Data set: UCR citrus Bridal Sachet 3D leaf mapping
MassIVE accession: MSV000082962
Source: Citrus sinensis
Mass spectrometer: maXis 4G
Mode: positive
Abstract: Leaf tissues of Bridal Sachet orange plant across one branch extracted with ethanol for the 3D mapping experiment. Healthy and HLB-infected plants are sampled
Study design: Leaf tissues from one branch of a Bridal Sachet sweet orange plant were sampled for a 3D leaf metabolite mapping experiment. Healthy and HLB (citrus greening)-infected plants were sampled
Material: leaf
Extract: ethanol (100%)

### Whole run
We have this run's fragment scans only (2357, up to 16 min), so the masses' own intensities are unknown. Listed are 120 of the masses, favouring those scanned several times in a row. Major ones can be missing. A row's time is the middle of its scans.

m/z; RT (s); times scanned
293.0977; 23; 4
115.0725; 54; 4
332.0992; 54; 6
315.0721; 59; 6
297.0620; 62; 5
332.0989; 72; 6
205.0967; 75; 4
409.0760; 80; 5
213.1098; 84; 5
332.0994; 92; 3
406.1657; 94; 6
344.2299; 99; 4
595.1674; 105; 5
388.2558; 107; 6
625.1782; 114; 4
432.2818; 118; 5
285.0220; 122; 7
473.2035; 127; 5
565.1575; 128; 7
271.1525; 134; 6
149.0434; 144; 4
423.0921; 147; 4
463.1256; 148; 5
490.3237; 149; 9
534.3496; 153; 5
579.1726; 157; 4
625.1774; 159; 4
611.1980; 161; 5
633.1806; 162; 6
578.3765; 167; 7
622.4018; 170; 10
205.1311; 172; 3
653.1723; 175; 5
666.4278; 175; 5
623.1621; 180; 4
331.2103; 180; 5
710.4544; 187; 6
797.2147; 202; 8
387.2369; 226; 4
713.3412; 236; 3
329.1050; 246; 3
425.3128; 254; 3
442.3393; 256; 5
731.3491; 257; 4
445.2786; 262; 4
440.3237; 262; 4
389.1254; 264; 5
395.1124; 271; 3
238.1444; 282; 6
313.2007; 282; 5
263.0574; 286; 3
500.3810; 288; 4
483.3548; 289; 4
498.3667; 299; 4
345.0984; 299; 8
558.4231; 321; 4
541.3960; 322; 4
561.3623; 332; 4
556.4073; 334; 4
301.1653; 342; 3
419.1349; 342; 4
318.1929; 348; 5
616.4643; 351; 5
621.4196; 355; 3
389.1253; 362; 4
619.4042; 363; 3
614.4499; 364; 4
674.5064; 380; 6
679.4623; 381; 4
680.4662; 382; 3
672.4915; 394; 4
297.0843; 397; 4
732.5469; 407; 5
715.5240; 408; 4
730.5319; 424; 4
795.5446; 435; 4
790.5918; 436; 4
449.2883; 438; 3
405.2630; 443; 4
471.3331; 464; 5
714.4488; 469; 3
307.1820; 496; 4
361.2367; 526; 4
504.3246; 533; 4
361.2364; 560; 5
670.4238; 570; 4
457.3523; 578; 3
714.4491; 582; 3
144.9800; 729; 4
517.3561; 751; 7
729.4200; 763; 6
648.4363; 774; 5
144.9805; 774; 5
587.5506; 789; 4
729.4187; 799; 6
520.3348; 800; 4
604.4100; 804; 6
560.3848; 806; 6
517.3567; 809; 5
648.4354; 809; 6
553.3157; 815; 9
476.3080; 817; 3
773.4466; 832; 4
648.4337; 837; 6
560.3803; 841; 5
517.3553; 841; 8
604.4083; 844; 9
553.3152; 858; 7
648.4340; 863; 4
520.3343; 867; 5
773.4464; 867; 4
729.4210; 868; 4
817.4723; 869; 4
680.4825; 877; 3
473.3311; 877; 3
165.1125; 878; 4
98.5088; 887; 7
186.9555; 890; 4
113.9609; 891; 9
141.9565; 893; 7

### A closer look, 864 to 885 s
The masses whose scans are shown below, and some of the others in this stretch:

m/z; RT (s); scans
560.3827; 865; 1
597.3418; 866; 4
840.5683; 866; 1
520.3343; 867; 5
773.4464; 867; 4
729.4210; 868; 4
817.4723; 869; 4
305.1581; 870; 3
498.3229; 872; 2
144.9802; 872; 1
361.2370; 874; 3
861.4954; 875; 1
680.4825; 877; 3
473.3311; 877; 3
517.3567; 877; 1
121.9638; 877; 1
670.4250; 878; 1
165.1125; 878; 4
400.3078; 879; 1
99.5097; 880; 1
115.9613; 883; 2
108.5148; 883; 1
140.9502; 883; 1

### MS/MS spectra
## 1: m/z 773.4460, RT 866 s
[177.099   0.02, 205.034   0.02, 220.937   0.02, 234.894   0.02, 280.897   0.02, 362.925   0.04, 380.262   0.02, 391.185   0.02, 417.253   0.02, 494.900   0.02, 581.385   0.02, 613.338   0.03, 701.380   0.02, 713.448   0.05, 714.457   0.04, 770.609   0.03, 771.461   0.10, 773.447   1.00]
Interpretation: Ion formula probably C41H66NaO12+. A better scan would help confirm this.

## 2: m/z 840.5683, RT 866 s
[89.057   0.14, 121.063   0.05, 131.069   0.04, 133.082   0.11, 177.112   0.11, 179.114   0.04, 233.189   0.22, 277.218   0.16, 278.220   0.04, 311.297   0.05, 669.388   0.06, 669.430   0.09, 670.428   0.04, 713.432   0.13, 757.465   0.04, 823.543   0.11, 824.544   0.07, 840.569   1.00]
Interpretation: Ion formula probably C42H82NO15+.
Chance of each structure for C42H78O15 [M+NH4]+: Triton X-100.14, CC(C)(C)CC(C)(C)c1ccc(OCCOCCOCCOCCOCCOCCOCCOCCOCCOCCOCCOCCOCCOCCO)cc1, p=11% | CCCCCCCCc1ccc(OCCOCCOCCOCCOCCOCCOCCOCCOCCOCCOCCOCCOCCOCCO)cc1, p=7% | not listed, p=82%
Peaks: 840.569: C42H82NO15+ precursor | 823.543: C42H79O15+ (loss of NH3) | 713.432: C34H65O15+ | 670.428: C32H64NO13+ | 233.189: C16H25O+ | 177.112: C8H17O4+ | 131.069: C6H11O3+ | 121.063: C8H9O+

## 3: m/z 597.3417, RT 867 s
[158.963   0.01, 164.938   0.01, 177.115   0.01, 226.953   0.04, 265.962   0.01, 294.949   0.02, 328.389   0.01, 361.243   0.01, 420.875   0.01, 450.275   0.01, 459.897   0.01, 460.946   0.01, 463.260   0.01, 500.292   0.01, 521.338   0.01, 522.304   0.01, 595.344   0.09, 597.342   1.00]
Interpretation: Composition C30H54KO9+; not identified further. This ion alone may not settle the call.

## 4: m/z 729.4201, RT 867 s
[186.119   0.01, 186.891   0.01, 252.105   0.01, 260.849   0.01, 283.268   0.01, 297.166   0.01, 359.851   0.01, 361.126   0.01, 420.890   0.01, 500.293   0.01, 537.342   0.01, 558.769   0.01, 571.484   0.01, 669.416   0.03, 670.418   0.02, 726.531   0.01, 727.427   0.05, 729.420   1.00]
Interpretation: Ion formula probably C39H62NaO11+. A better scan would help confirm this.

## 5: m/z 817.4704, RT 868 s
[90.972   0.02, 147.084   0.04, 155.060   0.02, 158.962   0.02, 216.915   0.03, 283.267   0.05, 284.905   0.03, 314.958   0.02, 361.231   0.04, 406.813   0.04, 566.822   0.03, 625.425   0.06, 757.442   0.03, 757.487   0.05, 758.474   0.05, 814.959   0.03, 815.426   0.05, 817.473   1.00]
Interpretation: Composition C40H74KO14+; not identified further. This ion alone may not settle the call.

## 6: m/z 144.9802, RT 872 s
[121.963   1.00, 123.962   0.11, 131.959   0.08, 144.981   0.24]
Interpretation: Reads as inorganic or metal-containing ion. A better scan would help confirm this.

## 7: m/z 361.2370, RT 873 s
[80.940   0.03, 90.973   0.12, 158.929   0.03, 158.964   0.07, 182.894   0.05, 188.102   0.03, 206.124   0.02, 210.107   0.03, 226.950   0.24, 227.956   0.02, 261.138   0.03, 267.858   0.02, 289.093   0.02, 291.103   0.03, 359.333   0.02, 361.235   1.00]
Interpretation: Ion formula probably C20H34NaO4+. A better scan would help confirm this.

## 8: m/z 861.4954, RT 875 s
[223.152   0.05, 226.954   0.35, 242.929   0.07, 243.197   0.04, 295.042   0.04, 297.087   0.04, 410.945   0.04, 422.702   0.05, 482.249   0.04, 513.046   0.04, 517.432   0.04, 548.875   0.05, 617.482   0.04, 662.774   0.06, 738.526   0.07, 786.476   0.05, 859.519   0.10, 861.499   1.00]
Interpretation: Ion formula probably C42H78KO15+. This ion alone may not settle the call.

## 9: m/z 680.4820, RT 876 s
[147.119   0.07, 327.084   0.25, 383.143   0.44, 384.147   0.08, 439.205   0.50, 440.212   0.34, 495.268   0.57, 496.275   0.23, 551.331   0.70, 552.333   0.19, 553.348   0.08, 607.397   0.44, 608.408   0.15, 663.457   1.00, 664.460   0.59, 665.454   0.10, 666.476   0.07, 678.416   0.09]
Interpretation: Likely Tris(2,4-di-tert-butylphenyl)phosphate, CC(C)(C)c1ccc(OP(=O)(Oc2ccc(C(C)(C)C)cc2C(C)(C)C)Oc2ccc(C(C)(C)C)cc2C(C)(C)C)c(C(C)(C)C)c1 (C42H63O4P, [M+NH4]+). Likely class: Organic phosphoric acids and derivatives.
Chance of each structure for C42H63O4P [M+NH4]+: Tris(2,4-di-tert-butylphenyl)phosphate, CC(C)(C)c1ccc(OP(=O)(Oc2ccc(C(C)(C)C)cc2C(C)(C)C)Oc2ccc(C(C)(C)C)cc2C(C)(C)C)c(C(C)(C)C)c1, p=75% | not listed, p=25%
Peaks: 663.457: C42H64O4P+ (loss of NH3) | 551.331: C34H48O4P+ | 495.268: C30H40O4P+ | 439.205: C26H32O4P+ | 383.143: C22H24O4P+

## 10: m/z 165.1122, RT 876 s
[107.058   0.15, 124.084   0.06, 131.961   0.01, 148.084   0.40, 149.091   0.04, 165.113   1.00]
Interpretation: Ion formula probably C8H13N4+. A better scan would help confirm this.

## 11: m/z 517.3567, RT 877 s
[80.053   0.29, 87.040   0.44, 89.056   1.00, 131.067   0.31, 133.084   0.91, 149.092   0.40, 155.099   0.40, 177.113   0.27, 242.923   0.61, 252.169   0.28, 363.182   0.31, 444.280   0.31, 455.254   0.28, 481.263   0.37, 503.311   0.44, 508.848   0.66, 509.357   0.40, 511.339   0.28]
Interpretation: Ion formula probably C28H51O8+. What was isolated is the M+2 isotope of that ion.

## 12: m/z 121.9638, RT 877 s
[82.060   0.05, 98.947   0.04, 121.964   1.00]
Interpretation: Reads as inorganic or metal-containing ion. A better scan would help confirm this.

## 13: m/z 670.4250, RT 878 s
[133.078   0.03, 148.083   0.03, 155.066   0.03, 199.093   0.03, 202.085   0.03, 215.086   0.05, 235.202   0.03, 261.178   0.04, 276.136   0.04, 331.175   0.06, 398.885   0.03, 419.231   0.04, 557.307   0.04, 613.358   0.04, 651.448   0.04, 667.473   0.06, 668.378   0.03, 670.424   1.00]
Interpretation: Ion formula probably C28H64NO16+. This ion alone may not settle the call.

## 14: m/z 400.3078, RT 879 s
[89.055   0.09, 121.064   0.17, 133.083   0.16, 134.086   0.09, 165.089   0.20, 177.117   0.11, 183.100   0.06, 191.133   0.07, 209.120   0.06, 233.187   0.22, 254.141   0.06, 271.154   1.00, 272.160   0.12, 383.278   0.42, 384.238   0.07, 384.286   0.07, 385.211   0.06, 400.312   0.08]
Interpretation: Tentatively Triton X-45(n=4), CC(C)(C)CC(C)(C)c1ccc(OCCOCCOCCOCCO)cc1 (C22H38O5, [M+NH4]+).
Chance of each structure for C22H38O5 [M+NH4]+: Triton X-45(n=4), CC(C)(C)CC(C)(C)c1ccc(OCCOCCOCCOCCO)cc1, p=64% | CCCCCC(C)(C)c1ccc(OCCOCCOCCOCCO)cc1, p=3% | not listed, p=33%
Peaks: 383.278: C22H39O5+ (loss of NH3) | 271.154: C14H23O5+ | 183.100: C10H15O3+ | 165.089: C10H13O2+ | 121.064: C8H9O+

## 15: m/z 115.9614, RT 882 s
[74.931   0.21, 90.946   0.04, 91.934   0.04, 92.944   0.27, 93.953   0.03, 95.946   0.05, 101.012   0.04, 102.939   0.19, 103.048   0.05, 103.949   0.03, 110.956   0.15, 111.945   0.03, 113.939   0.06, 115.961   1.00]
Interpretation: Reads as inorganic or metal-containing ion.

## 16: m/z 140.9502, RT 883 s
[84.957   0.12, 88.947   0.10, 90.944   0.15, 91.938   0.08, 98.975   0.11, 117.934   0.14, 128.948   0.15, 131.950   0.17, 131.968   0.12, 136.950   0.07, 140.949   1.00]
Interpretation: Reads as inorganic or metal-containing ion. A better scan would help confirm this.

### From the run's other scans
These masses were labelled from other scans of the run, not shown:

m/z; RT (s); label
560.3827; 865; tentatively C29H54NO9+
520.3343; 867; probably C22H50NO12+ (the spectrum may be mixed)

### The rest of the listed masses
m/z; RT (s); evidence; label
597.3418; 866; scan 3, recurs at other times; probably C30H54KO9+ (perhaps background, or a peak's tail)
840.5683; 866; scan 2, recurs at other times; tentatively C42H82NO15+ (perhaps background, or a peak's tail)
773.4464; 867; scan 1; tentatively C41H66NaO12+
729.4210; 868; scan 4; tentatively C39H62NaO11+
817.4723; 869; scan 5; probably C40H74KO14+
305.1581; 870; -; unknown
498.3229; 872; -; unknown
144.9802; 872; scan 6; probably an inorganic or metal-containing ion
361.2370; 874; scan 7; tentatively C20H34NaO4+
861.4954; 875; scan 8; tentatively C42H78KO15+
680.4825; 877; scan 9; likely Tris(2,4-di-tert-butylphenyl)phosphate, C42H63O4P [M+NH4]+, usually a lab contaminant
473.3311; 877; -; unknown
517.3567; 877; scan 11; perhaps an isotope peak of C28H51O8+
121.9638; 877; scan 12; probably an inorganic or metal-containing ion
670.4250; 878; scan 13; tentatively C28H64NO16+
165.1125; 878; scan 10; tentatively C8H13N4+
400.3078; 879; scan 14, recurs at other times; tentatively Triton X-45(n=4), C22H38O5 [M+NH4]+, usually a lab contaminant (perhaps background, or a peak's tail)
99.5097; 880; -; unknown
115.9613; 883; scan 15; probably an inorganic or metal-containing ion
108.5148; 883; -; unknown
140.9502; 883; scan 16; probably an inorganic or metal-containing ion